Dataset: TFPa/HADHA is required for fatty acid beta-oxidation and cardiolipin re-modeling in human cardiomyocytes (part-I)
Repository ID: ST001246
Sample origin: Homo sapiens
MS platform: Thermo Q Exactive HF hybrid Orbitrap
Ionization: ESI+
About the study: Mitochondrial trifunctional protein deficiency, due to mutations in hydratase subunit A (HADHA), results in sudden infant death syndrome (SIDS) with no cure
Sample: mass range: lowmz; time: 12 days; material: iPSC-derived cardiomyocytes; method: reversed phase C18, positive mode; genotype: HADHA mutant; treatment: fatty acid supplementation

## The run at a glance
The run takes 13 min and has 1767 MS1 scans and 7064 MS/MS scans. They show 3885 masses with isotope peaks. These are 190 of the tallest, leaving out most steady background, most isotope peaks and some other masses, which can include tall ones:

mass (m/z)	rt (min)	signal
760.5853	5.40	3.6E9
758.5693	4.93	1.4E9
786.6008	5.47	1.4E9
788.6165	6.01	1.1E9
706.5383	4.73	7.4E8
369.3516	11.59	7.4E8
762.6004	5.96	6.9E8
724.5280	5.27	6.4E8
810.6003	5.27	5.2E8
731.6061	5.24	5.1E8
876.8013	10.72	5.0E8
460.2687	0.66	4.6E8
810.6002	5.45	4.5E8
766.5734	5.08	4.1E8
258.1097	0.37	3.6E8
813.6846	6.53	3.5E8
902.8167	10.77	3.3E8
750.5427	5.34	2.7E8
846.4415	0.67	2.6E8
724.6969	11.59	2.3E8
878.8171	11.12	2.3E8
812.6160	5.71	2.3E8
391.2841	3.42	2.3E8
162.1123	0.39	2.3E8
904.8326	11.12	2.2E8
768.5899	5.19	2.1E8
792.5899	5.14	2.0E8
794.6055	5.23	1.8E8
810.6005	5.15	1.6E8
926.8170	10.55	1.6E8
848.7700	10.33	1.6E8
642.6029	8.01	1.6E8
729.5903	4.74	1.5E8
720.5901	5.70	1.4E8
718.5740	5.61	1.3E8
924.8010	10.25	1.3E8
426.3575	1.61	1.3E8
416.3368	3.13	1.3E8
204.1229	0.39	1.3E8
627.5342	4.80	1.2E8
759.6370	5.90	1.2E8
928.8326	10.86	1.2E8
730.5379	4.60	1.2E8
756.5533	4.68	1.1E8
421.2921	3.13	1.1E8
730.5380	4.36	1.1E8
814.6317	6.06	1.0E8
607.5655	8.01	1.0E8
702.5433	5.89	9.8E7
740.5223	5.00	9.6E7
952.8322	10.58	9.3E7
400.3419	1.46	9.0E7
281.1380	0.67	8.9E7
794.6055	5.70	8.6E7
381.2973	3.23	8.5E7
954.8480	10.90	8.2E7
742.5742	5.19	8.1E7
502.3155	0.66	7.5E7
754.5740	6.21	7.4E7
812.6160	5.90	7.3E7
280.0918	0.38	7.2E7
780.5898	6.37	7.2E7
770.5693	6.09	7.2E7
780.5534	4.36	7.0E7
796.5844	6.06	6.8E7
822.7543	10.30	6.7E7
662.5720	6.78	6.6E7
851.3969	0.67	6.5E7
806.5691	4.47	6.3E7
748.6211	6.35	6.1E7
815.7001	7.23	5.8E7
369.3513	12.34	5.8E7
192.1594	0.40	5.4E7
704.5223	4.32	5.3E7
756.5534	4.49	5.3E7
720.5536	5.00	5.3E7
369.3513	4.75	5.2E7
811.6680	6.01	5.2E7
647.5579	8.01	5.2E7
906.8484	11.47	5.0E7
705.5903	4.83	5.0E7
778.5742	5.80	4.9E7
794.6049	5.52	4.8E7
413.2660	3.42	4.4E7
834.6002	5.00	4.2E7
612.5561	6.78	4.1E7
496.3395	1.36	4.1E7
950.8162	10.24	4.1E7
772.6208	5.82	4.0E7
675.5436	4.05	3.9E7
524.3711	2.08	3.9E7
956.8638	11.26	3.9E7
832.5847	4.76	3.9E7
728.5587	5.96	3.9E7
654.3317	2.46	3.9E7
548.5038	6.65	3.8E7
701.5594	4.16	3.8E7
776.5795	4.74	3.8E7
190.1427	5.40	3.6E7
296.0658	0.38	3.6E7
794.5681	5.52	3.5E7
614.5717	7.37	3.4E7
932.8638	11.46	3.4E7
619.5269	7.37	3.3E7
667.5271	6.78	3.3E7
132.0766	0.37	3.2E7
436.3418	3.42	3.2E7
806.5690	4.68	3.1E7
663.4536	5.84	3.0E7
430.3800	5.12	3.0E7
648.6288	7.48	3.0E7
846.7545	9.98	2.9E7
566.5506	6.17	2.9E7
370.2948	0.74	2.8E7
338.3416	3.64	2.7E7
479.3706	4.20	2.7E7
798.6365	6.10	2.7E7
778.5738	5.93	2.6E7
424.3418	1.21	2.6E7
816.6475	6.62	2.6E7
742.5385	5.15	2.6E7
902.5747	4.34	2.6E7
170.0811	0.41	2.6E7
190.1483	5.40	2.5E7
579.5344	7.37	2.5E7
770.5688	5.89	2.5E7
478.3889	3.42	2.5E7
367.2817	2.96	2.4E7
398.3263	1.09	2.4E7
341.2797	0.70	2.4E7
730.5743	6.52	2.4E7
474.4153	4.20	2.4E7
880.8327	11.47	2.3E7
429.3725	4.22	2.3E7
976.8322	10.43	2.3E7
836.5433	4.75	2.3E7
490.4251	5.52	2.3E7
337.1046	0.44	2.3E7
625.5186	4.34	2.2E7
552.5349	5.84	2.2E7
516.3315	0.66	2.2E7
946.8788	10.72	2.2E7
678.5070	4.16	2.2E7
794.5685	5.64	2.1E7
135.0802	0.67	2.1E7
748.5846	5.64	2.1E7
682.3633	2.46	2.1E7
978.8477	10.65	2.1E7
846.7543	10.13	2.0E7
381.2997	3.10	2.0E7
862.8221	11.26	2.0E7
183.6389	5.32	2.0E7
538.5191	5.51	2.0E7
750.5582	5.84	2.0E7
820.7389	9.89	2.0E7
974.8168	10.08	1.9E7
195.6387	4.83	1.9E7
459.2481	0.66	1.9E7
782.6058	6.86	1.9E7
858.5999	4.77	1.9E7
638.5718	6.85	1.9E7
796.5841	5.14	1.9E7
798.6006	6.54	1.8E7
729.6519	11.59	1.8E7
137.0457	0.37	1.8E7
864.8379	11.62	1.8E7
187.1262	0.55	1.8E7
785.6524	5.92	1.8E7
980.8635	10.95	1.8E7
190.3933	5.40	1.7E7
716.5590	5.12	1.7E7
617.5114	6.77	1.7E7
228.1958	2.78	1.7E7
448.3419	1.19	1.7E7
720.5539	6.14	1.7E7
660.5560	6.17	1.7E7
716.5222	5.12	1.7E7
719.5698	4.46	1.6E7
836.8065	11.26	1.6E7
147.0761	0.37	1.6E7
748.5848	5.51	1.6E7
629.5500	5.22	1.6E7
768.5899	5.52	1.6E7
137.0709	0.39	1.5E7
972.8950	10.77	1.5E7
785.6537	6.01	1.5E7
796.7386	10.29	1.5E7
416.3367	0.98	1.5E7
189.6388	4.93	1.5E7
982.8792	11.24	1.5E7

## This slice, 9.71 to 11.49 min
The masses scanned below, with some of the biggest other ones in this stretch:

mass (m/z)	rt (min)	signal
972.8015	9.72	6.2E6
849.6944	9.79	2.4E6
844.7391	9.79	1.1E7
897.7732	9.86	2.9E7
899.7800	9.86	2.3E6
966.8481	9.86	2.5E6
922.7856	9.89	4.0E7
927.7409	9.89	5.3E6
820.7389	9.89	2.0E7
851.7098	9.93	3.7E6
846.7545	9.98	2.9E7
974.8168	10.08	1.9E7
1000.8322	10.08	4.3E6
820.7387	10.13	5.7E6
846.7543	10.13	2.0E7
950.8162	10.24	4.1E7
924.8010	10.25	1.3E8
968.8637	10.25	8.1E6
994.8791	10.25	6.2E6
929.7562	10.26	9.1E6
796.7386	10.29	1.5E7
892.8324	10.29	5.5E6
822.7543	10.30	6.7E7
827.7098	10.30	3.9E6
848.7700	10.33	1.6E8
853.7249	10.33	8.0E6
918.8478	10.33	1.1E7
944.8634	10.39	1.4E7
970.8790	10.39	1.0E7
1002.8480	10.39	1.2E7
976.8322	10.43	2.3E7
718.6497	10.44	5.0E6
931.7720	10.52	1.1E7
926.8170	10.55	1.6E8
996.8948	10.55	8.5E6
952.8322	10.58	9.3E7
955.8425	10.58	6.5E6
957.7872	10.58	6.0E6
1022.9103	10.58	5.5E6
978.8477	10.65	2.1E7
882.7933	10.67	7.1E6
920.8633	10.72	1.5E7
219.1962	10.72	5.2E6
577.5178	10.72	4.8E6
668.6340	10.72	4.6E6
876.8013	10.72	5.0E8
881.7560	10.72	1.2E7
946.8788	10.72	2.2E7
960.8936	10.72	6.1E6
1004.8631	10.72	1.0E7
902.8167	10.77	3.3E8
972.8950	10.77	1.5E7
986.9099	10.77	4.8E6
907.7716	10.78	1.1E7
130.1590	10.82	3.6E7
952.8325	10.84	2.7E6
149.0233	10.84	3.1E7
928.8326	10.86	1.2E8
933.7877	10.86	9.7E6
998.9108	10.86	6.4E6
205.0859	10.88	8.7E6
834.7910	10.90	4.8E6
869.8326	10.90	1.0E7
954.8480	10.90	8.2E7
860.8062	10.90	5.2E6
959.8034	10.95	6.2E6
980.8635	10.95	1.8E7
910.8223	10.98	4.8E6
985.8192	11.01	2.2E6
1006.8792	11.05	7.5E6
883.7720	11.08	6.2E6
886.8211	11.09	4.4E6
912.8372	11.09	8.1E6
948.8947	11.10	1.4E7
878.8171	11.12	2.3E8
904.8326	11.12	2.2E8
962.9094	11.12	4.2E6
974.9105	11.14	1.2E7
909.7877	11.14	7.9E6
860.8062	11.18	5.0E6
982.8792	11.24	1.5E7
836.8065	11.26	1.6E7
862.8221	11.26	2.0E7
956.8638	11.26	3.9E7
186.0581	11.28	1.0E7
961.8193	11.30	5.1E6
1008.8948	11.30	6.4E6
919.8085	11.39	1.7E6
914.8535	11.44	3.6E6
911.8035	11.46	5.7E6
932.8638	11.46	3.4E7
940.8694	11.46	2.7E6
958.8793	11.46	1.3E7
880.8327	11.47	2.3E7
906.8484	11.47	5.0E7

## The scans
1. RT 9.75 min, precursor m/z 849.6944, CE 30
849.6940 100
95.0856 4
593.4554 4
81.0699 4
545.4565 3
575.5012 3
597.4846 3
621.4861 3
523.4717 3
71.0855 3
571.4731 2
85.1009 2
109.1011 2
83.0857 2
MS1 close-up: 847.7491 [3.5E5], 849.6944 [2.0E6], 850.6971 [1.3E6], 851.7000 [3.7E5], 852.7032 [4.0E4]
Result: Tentative composition C53H94NaO6+.
Peak formulas, by exact mass: 849.6940 C53H94NaO6+ (precursor); 621.4861 C39H66NaO4+; 597.4846 C37H66NaO4+; 593.4554 C37H62NaO4+; 575.5012 C35H68NaO4+; 571.4731 C37H63O4+; 545.4565 C35H61O4+; 523.4717 C33H63O4+; 109.1011 C8H13+; 95.0856 C7H11+; 85.1009 C6H13+; 83.0857 C6H11+; 81.0699 C6H9+; 71.0855 C5H11+

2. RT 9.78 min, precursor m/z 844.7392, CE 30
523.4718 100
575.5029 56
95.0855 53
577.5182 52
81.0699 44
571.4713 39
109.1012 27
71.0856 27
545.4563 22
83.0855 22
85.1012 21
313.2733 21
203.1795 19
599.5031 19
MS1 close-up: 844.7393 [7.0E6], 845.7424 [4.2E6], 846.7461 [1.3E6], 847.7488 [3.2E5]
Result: triacylglycerol; TG 50:4; C53H94O6; [M+NH4]+.
Peak formulas, by exact mass: 599.5031 C39H67O4+; 577.5182 C37H69O4+; 575.5029 C37H67O4+; 571.4713 C37H63O4+; 545.4563 C35H61O4+; 523.4718 C33H63O4+; 313.2733 C19H37O3+; 203.1795 C15H23+; 109.1012 C8H13+; 95.0855 C7H11+; 85.1012 C6H13+; 83.0855 C6H11+; 81.0699 C6H9+; 71.0856 C5H11+

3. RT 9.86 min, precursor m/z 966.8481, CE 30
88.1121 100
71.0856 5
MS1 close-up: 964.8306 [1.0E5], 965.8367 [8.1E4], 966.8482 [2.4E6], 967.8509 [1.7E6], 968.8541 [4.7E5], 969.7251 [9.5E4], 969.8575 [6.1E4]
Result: Tentative composition C62H112NO6+.
Peak formulas, by exact mass: 71.0856 C5H11+

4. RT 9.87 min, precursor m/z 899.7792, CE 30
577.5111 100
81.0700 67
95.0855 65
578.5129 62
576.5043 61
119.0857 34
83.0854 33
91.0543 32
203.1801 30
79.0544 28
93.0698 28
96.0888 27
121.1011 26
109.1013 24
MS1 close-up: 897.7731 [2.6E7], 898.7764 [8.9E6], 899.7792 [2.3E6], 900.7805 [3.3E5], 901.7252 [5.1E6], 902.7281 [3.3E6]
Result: By mass alone: 121.1011 C9H13+, 119.0857 C9H11+, 109.1013 C8H13+, 95.0855 C7H11+, 93.0698 C7H9+, 91.0543 C7H7+, 83.0854 C6H11+, 81.0700 C6H9+, 79.0544 C6H7+. Often a marker: 91.0543 (benzyl or tropylium); isomers are possible. No formula scored well. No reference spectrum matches.

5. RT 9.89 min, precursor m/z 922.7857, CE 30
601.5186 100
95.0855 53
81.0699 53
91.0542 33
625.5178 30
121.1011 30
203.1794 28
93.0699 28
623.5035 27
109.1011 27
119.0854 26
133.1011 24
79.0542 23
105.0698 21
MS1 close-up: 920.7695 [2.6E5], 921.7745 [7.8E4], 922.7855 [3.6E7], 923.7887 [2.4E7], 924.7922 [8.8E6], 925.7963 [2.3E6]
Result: [M+NH4]+ of TG 56:7, C59H100O6 (rule-based lipid annotation). Only the total of carbons and double bonds is known.
Peak formulas, by exact mass: 625.5178 C41H69O4+; 623.5035 C41H67O4+; 601.5186 C39H69O4+; 203.1794 C15H23+; 133.1011 C10H13+; 121.1011 C9H13+; 119.0854 C9H11+; 109.1011 C8H13+; 105.0698 C8H9+; 95.0855 C7H11+; 93.0699 C7H9+; 91.0542 C7H7+; 81.0699 C6H9+; 79.0542 C6H7+

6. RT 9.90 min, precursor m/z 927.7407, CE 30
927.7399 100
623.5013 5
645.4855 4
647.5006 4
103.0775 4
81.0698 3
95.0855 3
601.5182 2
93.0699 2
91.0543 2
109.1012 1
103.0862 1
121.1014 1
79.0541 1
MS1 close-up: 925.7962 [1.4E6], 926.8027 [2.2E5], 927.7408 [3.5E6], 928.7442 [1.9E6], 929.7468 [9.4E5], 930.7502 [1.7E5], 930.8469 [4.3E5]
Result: Comes out with scan 5, and the two masses fit one molecule, C59H100O6, as [M+NH4]+ there and [M+Na]+ here. So this ion is probably C59H100NaO6+.
Peak formulas, by exact mass: 927.7399 C59H100NaO6+ (precursor); 647.5006 C41H68NaO4+; 645.4855 C41H66NaO4+; 601.5182 C39H69O4+; 121.1014 C9H13+; 109.1012 C8H13+; 95.0855 C7H11+; 93.0699 C7H9+; 91.0543 C7H7+; 81.0698 C6H9+; 79.0541 C6H7+

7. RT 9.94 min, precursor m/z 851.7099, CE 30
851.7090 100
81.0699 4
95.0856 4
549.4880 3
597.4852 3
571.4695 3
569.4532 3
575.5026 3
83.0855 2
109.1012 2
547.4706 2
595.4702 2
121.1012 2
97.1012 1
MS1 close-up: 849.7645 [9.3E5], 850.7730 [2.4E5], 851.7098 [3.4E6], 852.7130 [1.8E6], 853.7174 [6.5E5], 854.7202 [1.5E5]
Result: C53H96NaO6+; most likely C53H96O6 as [M+Na]+. No structure assigned. Class: Glycerolipids.
Peak formulas, by exact mass: 851.7090 C53H96NaO6+ (precursor); 597.4852 C37H66NaO4+; 595.4702 C37H64NaO4+; 575.5026 C37H67O4+; 571.4695 C35H64NaO4+; 569.4532 C35H62NaO4+; 549.4880 C35H65O4+; 121.1012 C9H13+; 109.1012 C8H13+; 97.1012 C7H13+; 95.0856 C7H11+; 83.0855 C6H11+; 81.0699 C6H9+

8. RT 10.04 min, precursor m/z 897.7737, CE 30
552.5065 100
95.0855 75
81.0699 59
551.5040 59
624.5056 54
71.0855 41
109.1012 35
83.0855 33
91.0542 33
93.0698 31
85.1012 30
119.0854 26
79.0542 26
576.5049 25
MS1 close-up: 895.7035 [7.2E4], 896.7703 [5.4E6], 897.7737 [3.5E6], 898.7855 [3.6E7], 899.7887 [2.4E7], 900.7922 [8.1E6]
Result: Composition C57H102NO6+; not identified further. The selected precursor is its M+1 isotope peak.

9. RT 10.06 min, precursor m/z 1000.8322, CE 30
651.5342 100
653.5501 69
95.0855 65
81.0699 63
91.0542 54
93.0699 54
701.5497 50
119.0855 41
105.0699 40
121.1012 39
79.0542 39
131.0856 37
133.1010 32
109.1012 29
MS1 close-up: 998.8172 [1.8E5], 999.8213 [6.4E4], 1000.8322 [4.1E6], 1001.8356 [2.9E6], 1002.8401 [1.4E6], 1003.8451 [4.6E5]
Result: triacylglycerol; TG 62:10; C65H106O6; [M+NH4]+. Only the total of carbons and double bonds is known.
Peak formulas, by exact mass: 701.5497 C47H73O4+; 653.5501 C43H73O4+; 651.5342 C43H71O4+; 133.1010 C10H13+; 131.0856 C10H11+; 121.1012 C9H13+; 119.0855 C9H11+; 109.1012 C8H13+; 105.0699 C8H9+; 95.0855 C7H11+; 93.0699 C7H9+; 91.0542 C7H7+; 81.0699 C6H9+; 79.0542 C6H7+

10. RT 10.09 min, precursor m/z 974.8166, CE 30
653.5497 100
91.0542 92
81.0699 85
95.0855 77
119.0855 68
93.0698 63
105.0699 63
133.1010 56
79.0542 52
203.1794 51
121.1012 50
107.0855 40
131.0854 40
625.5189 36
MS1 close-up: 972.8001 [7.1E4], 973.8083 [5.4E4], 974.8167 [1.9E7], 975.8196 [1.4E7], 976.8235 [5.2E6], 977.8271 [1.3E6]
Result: triacylglycerol; TG 60:9; C63H104O6; [M+NH4]+. Only the total of carbons and double bonds is known.
Peak formulas, by exact mass: 653.5497 C43H73O4+; 625.5189 C41H69O4+; 203.1794 C15H23+; 133.1010 C10H13+; 131.0854 C10H11+; 121.1012 C9H13+; 119.0855 C9H11+; 107.0855 C8H11+; 105.0699 C8H9+; 95.0855 C7H11+; 93.0698 C7H9+; 91.0542 C7H7+; 81.0699 C6H9+; 79.0542 C6H7+

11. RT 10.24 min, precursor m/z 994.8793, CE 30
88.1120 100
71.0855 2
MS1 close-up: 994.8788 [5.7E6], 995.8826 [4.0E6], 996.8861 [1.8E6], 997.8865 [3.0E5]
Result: Tentative composition C64H116NO6+.

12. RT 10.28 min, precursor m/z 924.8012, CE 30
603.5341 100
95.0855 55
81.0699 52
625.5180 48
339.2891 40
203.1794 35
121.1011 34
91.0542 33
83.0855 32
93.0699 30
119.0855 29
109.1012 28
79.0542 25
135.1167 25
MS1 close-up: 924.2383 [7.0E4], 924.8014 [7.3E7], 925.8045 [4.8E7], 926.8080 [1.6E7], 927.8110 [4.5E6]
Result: [M+NH4]+ of TG 56:6, C59H102O6 (rule-based lipid annotation).
Peak formulas, by exact mass: 625.5180 C41H69O4+; 603.5341 C39H71O4+; 339.2891 C21H39O3+; 203.1794 C15H23+; 135.1167 C10H15+; 121.1011 C9H13+; 119.0855 C9H11+; 109.1012 C8H13+; 95.0855 C7H11+; 93.0699 C7H9+; 91.0542 C7H7+; 83.0855 C6H11+; 81.0699 C6H9+; 79.0542 C6H7+

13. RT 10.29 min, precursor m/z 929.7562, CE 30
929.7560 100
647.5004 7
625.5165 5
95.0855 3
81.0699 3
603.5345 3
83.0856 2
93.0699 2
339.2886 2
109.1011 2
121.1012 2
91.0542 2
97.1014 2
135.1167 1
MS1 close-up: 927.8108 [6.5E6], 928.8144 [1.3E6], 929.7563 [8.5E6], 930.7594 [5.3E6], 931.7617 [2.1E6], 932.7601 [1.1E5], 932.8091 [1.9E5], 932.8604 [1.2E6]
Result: Elutes with scan 12, and together they fit one molecule, C59H102O6, as [M+NH4]+ there and [M+Na]+ here. So this ion is probably C59H102NaO6+.
Peak formulas, by exact mass: 929.7560 C59H102NaO6+ (precursor); 647.5004 C41H68NaO4+; 625.5165 C39H70NaO4+; 603.5345 C39H71O4+; 339.2886 C21H39O3+; 135.1167 C10H15+; 121.1012 C9H13+; 109.1011 C8H13+; 97.1014 C7H13+; 95.0855 C7H11+; 93.0699 C7H9+; 91.0542 C7H7+; 83.0856 C6H11+; 81.0699 C6H9+

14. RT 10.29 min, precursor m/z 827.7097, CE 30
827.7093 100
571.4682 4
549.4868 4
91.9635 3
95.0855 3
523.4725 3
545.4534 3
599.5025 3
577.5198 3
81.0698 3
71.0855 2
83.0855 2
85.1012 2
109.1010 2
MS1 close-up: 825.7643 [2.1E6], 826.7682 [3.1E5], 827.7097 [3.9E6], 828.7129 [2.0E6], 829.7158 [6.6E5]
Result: C51H96NaO6+; most likely C51H96O6 as [M+Na]+. No structure assigned.
Peak formulas, by exact mass: 827.7093 C51H96NaO6+ (precursor); 599.5025 C37H68NaO4+; 577.5198 C37H69O4+; 571.4682 C35H64NaO4+; 549.4868 C35H65O4+; 545.4534 C33H62NaO4+; 523.4725 C33H63O4+; 109.1010 C8H13+; 95.0855 C7H11+; 85.1012 C6H13+; 83.0855 C6H11+; 81.0698 C6H9+; 71.0855 C5H11+

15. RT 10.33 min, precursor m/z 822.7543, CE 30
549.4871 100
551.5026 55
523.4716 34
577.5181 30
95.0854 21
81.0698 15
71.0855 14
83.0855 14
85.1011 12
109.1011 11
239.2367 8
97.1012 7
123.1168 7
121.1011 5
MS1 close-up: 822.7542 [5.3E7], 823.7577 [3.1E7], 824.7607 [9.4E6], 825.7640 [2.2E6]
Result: Appears at about the same time as scan 14, and together they fit one molecule, C51H96O6, as [M+Na]+ there and [M+NH4]+ here. triacylglycerol; TG 48:1; C51H96O6; [M+NH4]+. Sum composition; the individual chains are not resolved.
Peak formulas, by exact mass: 577.5181 C37H69O4+; 551.5026 C35H67O4+; 549.4871 C35H65O4+; 523.4716 C33H63O4+; 239.2367 C16H31O+; 123.1168 C9H15+; 121.1011 C9H13+; 109.1011 C8H13+; 97.1012 C7H13+; 95.0854 C7H11+; 85.1011 C6H13+; 83.0855 C6H11+; 81.0698 C6H9+; 71.0855 C5H11+

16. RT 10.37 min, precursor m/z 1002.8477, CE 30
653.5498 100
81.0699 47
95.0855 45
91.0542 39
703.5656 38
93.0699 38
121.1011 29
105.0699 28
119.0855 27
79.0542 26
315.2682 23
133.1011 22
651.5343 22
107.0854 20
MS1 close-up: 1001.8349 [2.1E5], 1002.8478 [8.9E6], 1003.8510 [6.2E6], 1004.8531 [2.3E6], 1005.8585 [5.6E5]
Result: [M+NH4]+ of TG 62:9, C65H108O6 (rule-based lipid annotation).
Peak formulas, by exact mass: 703.5656 C47H75O4+; 653.5498 C43H73O4+; 651.5343 C43H71O4+; 315.2682 C22H35O+; 133.1011 C10H13+; 121.1011 C9H13+; 119.0855 C9H11+; 107.0854 C8H11+; 105.0699 C8H9+; 95.0855 C7H11+; 93.0699 C7H9+; 91.0542 C7H7+; 81.0699 C6H9+; 79.0542 C6H7+

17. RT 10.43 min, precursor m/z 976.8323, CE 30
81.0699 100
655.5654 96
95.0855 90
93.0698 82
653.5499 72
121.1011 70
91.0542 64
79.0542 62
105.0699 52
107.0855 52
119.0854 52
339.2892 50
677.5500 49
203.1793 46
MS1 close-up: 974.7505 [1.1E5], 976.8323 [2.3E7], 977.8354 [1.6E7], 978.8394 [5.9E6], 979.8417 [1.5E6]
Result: Level 3: TG 60:8 | C63H106O6 | [M+NH4]+.
Peak formulas, by exact mass: 677.5500 C45H73O4+; 655.5654 C43H75O4+; 653.5499 C43H73O4+; 339.2892 C21H39O3+; 203.1793 C15H23+; 121.1011 C9H13+; 119.0854 C9H11+; 107.0855 C8H11+; 105.0699 C8H9+; 95.0855 C7H11+; 93.0698 C7H9+; 91.0542 C7H7+; 81.0699 C6H9+; 79.0542 C6H7+

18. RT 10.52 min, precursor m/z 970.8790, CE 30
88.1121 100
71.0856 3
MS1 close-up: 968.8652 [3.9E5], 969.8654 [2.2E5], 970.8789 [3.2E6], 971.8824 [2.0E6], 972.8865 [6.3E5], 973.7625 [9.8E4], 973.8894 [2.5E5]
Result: Composition C62H116NO6+; not identified further.

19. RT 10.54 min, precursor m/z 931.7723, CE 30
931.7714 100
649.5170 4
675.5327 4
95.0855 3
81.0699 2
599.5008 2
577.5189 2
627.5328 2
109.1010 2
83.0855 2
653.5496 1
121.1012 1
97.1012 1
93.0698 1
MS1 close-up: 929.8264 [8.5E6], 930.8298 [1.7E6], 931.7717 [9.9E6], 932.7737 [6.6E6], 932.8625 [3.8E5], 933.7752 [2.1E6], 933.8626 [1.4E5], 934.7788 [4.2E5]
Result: C59H104NaO6+; most likely C59H104O6 as [M+Na]+. No structure assigned.
Peak formulas, by exact mass: 931.7714 C59H104NaO6+ (precursor); 675.5327 C43H72NaO4+; 599.5008 C37H68NaO4+; 577.5189 C37H69O4+; 121.1012 C9H13+; 109.1010 C8H13+; 97.1012 C7H13+; 95.0855 C7H11+; 93.0698 C7H9+; 83.0855 C6H11+; 81.0699 C6H9+

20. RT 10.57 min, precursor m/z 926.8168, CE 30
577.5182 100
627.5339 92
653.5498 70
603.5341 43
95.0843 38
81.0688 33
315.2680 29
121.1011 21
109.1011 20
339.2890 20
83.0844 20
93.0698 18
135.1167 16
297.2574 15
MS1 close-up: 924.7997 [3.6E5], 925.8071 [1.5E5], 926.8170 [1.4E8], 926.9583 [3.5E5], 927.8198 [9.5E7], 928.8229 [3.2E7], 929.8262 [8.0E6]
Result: Appears at about the same time as scan 19, and together they fit one molecule, C59H104O6, as [M+Na]+ there and [M+NH4]+ here. Level 3: TG 56:5 | C59H104O6 | [M+NH4]+.
Peak formulas, by exact mass: 653.5498 C43H73O4+; 627.5339 C41H71O4+; 603.5341 C39H71O4+; 577.5182 C37H69O4+; 339.2890 C21H39O3+; 315.2680 C22H35O+; 297.2574 C22H33+; 135.1167 C10H15+; 121.1011 C9H13+; 109.1011 C8H13+; 93.0698 C7H9+

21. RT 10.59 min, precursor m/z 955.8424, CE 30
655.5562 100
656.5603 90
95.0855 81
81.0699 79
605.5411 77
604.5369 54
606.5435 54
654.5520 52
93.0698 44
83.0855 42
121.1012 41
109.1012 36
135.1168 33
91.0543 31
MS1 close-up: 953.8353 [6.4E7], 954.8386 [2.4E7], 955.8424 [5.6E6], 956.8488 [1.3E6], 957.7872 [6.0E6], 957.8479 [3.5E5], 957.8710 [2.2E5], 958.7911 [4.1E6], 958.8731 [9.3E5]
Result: By mass alone: 135.1168 C10H15+, 121.1012 C9H13+, 109.1012 C8H13+, 95.0855 C7H11+, 93.0698 C7H9+, 91.0543 C7H7+, 83.0855 C6H11+, 81.0699 C6H9+. Often a marker: 91.0543 (benzyl or tropylium); isomers are possible. No formula scored well. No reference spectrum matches.

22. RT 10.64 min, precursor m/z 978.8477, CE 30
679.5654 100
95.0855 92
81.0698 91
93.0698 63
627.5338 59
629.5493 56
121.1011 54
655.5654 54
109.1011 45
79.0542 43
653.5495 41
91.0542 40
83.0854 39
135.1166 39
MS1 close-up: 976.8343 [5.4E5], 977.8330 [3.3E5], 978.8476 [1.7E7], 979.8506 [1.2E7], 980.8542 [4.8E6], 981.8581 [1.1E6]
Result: Level 3: TG 60:7 | C63H108O6 | [M+NH4]+. Sum composition; the individual chains are not resolved.
Peak formulas, by exact mass: 679.5654 C45H75O4+; 655.5654 C43H75O4+; 653.5495 C43H73O4+; 629.5493 C41H73O4+; 627.5338 C41H71O4+; 135.1166 C10H15+; 121.1011 C9H13+; 109.1011 C8H13+; 95.0855 C7H11+; 93.0698 C7H9+; 91.0542 C7H7+; 83.0854 C6H11+; 81.0698 C6H9+; 79.0542 C6H7+

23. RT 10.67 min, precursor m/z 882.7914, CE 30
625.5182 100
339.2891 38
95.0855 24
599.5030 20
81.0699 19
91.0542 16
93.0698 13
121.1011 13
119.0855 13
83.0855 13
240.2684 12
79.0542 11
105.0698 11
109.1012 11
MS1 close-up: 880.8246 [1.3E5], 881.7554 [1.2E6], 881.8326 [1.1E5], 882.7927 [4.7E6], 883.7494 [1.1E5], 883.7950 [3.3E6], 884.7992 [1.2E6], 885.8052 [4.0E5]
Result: Tentative composition C57H104NO5+.
Peak formulas, by exact mass: 625.5182 C41H69O4+; 599.5030 C39H67O4+; 339.2891 C21H39O3+; 240.2684 C16H34N+; 121.1011 C9H13+; 119.0855 C9H11+; 109.1012 C8H13+; 105.0698 C8H9+; 95.0855 C7H11+; 93.0698 C7H9+; 91.0542 C7H7+; 83.0855 C6H11+; 81.0699 C6H9+; 79.0542 C6H7+

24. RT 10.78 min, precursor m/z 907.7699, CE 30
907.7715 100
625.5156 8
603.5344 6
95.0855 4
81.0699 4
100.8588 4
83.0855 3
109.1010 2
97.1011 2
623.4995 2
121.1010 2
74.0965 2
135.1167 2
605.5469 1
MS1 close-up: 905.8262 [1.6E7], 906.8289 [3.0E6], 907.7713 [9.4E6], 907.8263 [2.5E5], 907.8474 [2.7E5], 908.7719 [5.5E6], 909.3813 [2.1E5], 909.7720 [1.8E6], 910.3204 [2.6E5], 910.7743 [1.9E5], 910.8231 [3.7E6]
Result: C57H104NaO6+; most likely C57H104O6 as [M+Na]+. No structure assigned.
Peak formulas, by exact mass: 907.7715 C57H104NaO6+ (precursor); 625.5156 C39H70NaO4+; 623.4995 C39H68NaO4+; 605.5469 C37H74NaO4+; 603.5344 C39H71O4+; 135.1167 C10H15+; 121.1010 C9H13+; 109.1010 C8H13+; 97.1011 C7H13+; 95.0855 C7H11+; 83.0855 C6H11+; 81.0699 C6H9+

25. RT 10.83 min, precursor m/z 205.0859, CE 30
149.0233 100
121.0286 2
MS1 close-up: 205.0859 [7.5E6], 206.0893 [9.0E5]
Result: Composition C12H13O3+; not identified further.
Peak formulas, by exact mass: 149.0233 C8H5O3+ loss of C4H8

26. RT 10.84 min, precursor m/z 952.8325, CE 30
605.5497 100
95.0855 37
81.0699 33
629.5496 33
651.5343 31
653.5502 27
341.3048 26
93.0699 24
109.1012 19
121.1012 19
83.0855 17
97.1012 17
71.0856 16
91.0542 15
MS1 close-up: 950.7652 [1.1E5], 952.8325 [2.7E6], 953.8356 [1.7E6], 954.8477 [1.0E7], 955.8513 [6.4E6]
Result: [M+NH4]+ of TG 58:6, C61H106O6 (rule-based lipid annotation).
Peak formulas, by exact mass: 653.5502 C43H73O4+; 651.5343 C43H71O4+; 629.5496 C41H73O4+; 605.5497 C39H73O4+; 341.3048 C21H41O3+; 121.1012 C9H13+; 109.1012 C8H13+; 97.1012 C7H13+; 95.0855 C7H11+; 93.0699 C7H9+; 91.0542 C7H7+; 83.0855 C6H11+; 81.0699 C6H9+; 71.0856 C5H11+

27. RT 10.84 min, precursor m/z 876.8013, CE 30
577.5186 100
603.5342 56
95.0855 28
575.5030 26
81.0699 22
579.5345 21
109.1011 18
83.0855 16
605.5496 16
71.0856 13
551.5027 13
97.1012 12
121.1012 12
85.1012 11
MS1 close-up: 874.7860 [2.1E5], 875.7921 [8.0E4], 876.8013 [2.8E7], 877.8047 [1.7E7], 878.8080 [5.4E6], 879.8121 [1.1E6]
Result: Lipid: TG 52:2 (C55H102O6, [M+NH4]+). Sum composition; the individual chains are not resolved.
Peak formulas, by exact mass: 605.5496 C39H73O4+; 603.5342 C39H71O4+; 579.5345 C37H71O4+; 577.5186 C37H69O4+; 575.5030 C37H67O4+; 551.5027 C35H67O4+; 121.1012 C9H13+; 109.1011 C8H13+; 97.1012 C7H13+; 95.0855 C7H11+; 85.1012 C6H13+; 83.0855 C6H11+; 81.0699 C6H9+; 71.0856 C5H11+

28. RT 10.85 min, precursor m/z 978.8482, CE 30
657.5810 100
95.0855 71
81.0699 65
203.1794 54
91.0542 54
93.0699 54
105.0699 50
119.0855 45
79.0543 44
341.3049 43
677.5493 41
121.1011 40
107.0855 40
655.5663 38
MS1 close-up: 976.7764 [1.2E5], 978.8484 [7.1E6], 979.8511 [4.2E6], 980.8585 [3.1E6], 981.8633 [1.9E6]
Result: [M+NH4]+ of TG 60:7, C63H108O6 (rule-based lipid annotation). Sum composition; the individual chains are not resolved.
Peak formulas, by exact mass: 677.5493 C45H73O4+; 657.5810 C43H77O4+; 655.5663 C43H75O4+; 341.3049 C21H41O3+; 203.1794 C15H23+; 121.1011 C9H13+; 119.0855 C9H11+; 107.0855 C8H11+; 105.0699 C8H9+; 95.0855 C7H11+; 93.0699 C7H9+; 91.0542 C7H7+; 81.0699 C6H9+; 79.0543 C6H7+

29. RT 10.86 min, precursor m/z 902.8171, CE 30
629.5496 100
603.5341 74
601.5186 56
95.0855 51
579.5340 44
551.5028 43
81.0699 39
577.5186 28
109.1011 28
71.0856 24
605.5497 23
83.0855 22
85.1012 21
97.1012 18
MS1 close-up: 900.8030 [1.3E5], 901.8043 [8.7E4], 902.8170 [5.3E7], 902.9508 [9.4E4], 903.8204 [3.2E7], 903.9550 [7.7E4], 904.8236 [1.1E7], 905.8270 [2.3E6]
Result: Elutes with scan 24, and the two masses fit one molecule, C57H104O6, as [M+Na]+ there and [M+NH4]+ here. Lipid: TG 54:3 (C57H104O6, [M+NH4]+). Sum composition; the individual chains are not resolved.
Peak formulas, by exact mass: 629.5496 C41H73O4+; 605.5497 C39H73O4+; 603.5341 C39H71O4+; 601.5186 C39H69O4+; 579.5340 C37H71O4+; 577.5186 C37H69O4+; 551.5028 C35H67O4+; 109.1011 C8H13+; 97.1012 C7H13+; 95.0855 C7H11+; 85.1012 C6H13+; 83.0855 C6H11+; 81.0699 C6H9+; 71.0856 C5H11+

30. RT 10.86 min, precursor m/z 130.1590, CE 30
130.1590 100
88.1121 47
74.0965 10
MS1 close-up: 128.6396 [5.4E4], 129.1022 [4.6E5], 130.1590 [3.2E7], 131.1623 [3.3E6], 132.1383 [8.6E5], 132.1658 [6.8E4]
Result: Composition C8H20N+; not identified further. Class: Organonitrogen compounds.
Peak formulas, by exact mass: 130.1590 C8H20N+ (precursor); 88.1121 C5H14N+ loss of C3H6; 74.0965 C4H12N+ loss of C4H8

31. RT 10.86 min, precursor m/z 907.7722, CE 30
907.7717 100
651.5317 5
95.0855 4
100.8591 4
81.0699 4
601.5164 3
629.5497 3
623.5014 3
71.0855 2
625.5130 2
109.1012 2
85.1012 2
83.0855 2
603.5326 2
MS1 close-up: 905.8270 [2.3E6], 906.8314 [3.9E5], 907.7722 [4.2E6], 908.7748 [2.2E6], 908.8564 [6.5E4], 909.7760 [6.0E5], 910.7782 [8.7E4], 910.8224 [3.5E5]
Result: Appears at about the same time as scan 29, and the two masses fit one molecule, C57H104O6, as [M+NH4]+ there and [M+Na]+ here. That would make the ion C57H104NaO6+.
Peak formulas, by exact mass: 907.7717 C57H104NaO6+ (precursor); 651.5317 C41H72NaO4+; 629.5497 C41H73O4+; 623.5014 C39H68NaO4+; 603.5326 C37H72NaO4+; 601.5164 C37H70NaO4+; 109.1012 C8H13+; 95.0855 C7H11+; 85.1012 C6H13+; 83.0855 C6H11+; 81.0699 C6H9+; 71.0855 C5H11+

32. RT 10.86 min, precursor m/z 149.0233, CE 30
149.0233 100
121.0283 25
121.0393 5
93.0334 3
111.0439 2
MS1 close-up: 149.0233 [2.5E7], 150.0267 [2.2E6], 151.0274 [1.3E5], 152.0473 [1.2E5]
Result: Composition C8H5O3+; not identified further.
Peak formulas, by exact mass: 149.0233 C8H5O3+ (precursor); 121.0283 C7H5O2+ loss of CO; 93.0334 C6H5O+ loss of C2O2

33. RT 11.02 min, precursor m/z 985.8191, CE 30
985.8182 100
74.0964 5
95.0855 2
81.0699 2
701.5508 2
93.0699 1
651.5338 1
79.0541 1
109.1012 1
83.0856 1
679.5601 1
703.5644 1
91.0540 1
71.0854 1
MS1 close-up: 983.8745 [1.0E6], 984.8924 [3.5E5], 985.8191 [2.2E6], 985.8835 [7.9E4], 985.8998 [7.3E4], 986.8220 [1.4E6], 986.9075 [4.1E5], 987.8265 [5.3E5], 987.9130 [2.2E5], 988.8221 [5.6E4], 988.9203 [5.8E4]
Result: Composition C63H110NaO6+; not identified further. Class: Glycerolipids. Another ion of the same compound would help confirm this.
Peak formulas, by exact mass: 985.8182 C63H110NaO6+ (precursor); 109.1012 C8H13+; 95.0855 C7H11+; 93.0699 C7H9+; 91.0540 C7H7+; 83.0856 C6H11+; 81.0699 C6H9+; 79.0541 C6H7+; 71.0854 C5H11+

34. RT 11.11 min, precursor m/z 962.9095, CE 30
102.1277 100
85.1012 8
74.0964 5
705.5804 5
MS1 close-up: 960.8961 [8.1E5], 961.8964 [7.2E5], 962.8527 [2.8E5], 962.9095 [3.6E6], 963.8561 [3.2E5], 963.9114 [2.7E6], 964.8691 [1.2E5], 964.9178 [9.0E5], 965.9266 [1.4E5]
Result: By mass alone: 102.1277 C6H16N+, 85.1012 C6H13+, 74.0964 C4H12N+. No formula scored well. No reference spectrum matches.

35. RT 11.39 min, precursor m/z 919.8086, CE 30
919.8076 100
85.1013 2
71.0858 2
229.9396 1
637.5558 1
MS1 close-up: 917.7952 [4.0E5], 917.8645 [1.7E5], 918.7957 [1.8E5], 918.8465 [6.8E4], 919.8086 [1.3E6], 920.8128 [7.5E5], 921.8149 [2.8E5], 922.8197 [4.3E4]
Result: Tentative composition C59H108NaO5+.
Peak formulas, by exact mass: 919.8076 C59H108NaO5+ (precursor); 637.5558 C43H73O3+; 85.1013 C6H13+; 71.0858 C5H11+

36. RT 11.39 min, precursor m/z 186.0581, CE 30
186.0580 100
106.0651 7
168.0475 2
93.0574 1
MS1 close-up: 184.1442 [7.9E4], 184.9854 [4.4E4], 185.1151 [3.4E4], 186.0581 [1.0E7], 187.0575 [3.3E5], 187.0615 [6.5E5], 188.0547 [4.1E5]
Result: Tentative composition C8H12NO2S+. The call may need more than this one scan.
Peak formulas, by exact mass: 186.0580 C8H12NO2S+ (precursor); 168.0475 C8H10NOS+ loss of H2O; 106.0651 C7H8N+ loss of CH4O2S; 93.0574 C6H7N+•

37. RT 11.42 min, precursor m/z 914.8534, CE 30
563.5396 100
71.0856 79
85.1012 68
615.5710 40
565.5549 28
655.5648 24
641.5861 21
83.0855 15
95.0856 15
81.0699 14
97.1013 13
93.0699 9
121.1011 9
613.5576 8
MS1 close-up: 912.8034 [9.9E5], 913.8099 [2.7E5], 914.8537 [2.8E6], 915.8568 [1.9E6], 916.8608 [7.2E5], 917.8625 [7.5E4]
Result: C59H112NO5+; most likely C59H108O5 as [M+NH4]+. No structure assigned.
Peak formulas, by exact mass: 641.5861 C43H77O3+; 615.5710 C41H75O3+; 565.5549 C37H73O3+; 563.5396 C37H71O3+; 121.1011 C9H13+; 97.1013 C7H13+; 95.0856 C7H11+; 93.0699 C7H9+; 85.1012 C6H13+; 83.0855 C6H11+; 81.0699 C6H9+; 71.0856 C5H11+

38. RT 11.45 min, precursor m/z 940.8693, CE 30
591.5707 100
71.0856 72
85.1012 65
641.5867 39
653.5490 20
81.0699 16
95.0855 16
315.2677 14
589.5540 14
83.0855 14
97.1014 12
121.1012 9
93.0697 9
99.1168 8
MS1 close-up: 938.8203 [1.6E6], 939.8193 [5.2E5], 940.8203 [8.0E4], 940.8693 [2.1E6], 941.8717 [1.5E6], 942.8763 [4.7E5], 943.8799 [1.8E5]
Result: Tentative composition C61H114NO5+.
Peak formulas, by exact mass: 641.5867 C43H77O3+; 591.5707 C39H75O3+; 589.5540 C39H73O3+; 315.2677 C22H35O+; 121.1012 C9H13+; 99.1168 C7H15+; 97.1014 C7H13+; 95.0855 C7H11+; 93.0697 C7H9+; 85.1012 C6H13+; 83.0855 C6H11+; 81.0699 C6H9+; 71.0856 C5H11+

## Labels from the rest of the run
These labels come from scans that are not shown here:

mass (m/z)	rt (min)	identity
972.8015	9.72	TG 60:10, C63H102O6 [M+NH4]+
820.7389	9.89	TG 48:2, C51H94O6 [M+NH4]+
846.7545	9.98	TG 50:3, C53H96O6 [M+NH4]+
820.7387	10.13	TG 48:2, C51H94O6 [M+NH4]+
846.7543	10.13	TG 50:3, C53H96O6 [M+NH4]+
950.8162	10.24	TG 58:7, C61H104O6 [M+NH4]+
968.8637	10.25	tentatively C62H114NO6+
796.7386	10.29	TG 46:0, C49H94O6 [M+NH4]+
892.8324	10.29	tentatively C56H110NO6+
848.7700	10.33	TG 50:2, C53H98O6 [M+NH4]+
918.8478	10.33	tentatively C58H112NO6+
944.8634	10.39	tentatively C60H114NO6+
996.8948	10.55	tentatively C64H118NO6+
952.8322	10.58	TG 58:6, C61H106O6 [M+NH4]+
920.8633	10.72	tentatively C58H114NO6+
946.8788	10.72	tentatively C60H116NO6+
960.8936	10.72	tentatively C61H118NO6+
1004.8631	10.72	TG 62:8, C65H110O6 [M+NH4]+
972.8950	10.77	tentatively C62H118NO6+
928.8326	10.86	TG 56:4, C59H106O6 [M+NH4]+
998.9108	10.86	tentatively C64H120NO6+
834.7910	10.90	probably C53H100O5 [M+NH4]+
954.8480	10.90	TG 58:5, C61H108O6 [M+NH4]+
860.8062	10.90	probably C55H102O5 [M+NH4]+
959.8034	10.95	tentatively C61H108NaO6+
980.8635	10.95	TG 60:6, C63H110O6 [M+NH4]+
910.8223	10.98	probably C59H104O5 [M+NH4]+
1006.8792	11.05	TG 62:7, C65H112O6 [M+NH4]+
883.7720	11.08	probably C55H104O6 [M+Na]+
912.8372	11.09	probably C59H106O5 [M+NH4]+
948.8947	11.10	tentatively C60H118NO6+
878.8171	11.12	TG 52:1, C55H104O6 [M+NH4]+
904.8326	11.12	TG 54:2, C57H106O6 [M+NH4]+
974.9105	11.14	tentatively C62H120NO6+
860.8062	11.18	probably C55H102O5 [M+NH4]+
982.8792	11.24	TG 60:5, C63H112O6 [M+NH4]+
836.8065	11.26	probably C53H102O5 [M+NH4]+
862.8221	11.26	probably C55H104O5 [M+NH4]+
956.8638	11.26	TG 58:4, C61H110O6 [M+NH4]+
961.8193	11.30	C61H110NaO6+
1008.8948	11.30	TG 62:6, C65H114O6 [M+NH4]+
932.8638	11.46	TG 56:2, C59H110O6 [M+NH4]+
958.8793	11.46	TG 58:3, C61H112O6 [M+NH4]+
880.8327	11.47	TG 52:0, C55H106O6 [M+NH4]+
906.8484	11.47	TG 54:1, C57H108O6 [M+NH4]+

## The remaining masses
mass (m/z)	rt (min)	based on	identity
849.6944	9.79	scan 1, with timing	probably [M+Na]+ of the molecule that gives 844.7391 (TG 50:4)
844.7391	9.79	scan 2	TG 50:4, C53H94O6 [M+NH4]+
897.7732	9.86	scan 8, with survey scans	probably an isotope peak of 896.7700
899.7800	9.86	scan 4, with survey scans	probably an isotope peak of 896.7700
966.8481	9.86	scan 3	tentatively C62H112NO6+
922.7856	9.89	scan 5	TG 56:7, C59H100O6 [M+NH4]+
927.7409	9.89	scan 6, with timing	probably [M+Na]+ of the molecule that gives 922.7856 (TG 56:7)
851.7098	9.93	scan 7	probably C53H96O6 [M+Na]+
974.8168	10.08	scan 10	TG 60:9, C63H104O6 [M+NH4]+
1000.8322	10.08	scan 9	TG 62:10, C65H106O6 [M+NH4]+
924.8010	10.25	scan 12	TG 56:6, C59H102O6 [M+NH4]+
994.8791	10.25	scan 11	tentatively C64H116NO6+
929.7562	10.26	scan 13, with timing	probably [M+Na]+ of the molecule that gives 924.8010 (TG 56:6)
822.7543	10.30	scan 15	TG 48:1, C51H96O6 [M+NH4]+
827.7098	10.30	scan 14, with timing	probably [M+Na]+ of the molecule that gives 822.7543 (TG 48:1)
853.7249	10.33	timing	probably [M+Na]+ of the molecule that gives 848.7700 (TG 50:2)
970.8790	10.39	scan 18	C62H116NO6+
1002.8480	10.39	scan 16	TG 62:9, C65H108O6 [M+NH4]+
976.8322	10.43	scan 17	TG 60:8, C63H106O6 [M+NH4]+
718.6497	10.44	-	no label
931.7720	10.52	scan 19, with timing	probably [M+Na]+ of the molecule that gives 926.8170 (TG 56:5)
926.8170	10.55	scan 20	TG 56:5, C59H104O6 [M+NH4]+
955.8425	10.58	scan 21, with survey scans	probably an isotope peak of 952.8322
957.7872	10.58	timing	probably [M+Na]+ of the molecule that gives 952.8322 (TG 58:6)
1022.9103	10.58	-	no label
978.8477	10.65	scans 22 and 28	TG 60:7, C63H108O6 [M+NH4]+
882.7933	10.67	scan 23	tentatively C57H104NO5+
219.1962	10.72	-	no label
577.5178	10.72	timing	probably an in-source fragment of the molecule that gives 876.8013 (TG 52:2)
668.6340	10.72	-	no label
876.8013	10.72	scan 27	TG 52:2, C55H102O6 [M+NH4]+
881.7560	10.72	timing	probably [M+Na]+ of the molecule that gives 876.8013 (TG 52:2)
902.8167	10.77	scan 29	TG 54:3, C57H104O6 [M+NH4]+
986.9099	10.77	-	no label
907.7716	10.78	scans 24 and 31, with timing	probably [M+Na]+ of the molecule that gives 902.8167 (TG 54:3)
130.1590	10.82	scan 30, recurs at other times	C8H20N+ (perhaps background, or a peak's tail)
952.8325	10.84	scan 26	TG 58:6, C61H106O6 [M+NH4]+
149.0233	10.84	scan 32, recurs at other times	C8H5O3+ (perhaps background, or a peak's tail)
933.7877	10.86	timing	probably [M+Na]+ of the molecule that gives 928.8326 (TG 56:4)
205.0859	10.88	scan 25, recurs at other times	C12H13O3+ (perhaps background, or a peak's tail)
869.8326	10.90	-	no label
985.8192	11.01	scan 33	probably C63H110NaO6+
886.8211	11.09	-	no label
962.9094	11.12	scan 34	no label
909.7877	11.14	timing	probably [M+Na]+ of the molecule that gives 904.8326 (TG 54:2)
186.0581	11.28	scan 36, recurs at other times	tentatively C8H12NO2S+ (perhaps background, or a peak's tail)
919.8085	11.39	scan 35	tentatively C59H108NaO5+
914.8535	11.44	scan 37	probably C59H108O5 [M+NH4]+
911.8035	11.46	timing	probably [M+Na]+ of the molecule that gives 906.8484 (TG 54:1)
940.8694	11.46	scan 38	tentatively C61H114NO5+

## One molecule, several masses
- At 9.79 min, 2 masses probably come from one molecule, TG 50:4 (C53H94O6): 844.7391 [M+NH4]+ and 849.6944 [M+Na]+.
- At 9.89 min, 2 masses probably come from one molecule, TG 56:7 (C59H100O6): 922.7856 [M+NH4]+ and 927.7409 [M+Na]+.
- At 10.25 min, 2 masses probably come from one molecule, TG 56:6 (C59H102O6): 924.8010 [M+NH4]+ and 929.7562 [M+Na]+.
- At 10.30 min, 2 masses probably come from one molecule, TG 48:1 (C51H96O6): 822.7543 [M+NH4]+ and 827.7098 [M+Na]+.
- At 10.33 min, 2 masses probably come from one molecule, TG 50:2 (C53H98O6): 848.7700 [M+NH4]+ and 853.7249 [M+Na]+.
- At 10.55 min, 2 masses probably come from one molecule, TG 56:5 (C59H104O6): 926.8170 [M+NH4]+ and 931.7720 [M+Na]+.
- At 10.58 min, 2 masses probably come from one molecule, TG 58:6 (C61H106O6): 952.8322 [M+NH4]+ and 957.7872 [M+Na]+.
- At 10.72 min, 3 masses probably come from one molecule, TG 52:2 (C55H102O6): 876.8013 [M+NH4]+, 881.7560 [M+Na]+ and 577.5178 fragment.
- At 10.77 min, 2 masses probably come from one molecule, TG 54:3 (C57H104O6): 902.8167 [M+NH4]+ and 907.7716 [M+Na]+.
- At 10.86 min, 2 masses probably come from one molecule, TG 56:4 (C59H106O6): 928.8326 [M+NH4]+ and 933.7877 [M+Na]+.
- At 11.12 min, 2 masses probably come from one molecule, TG 54:2 (C57H106O6): 904.8326 [M+NH4]+ and 909.7877 [M+Na]+.
- At 11.47 min, 2 masses probably come from one molecule, TG 54:1 (C57H108O6): 906.8484 [M+NH4]+ and 911.8035 [M+Na]+.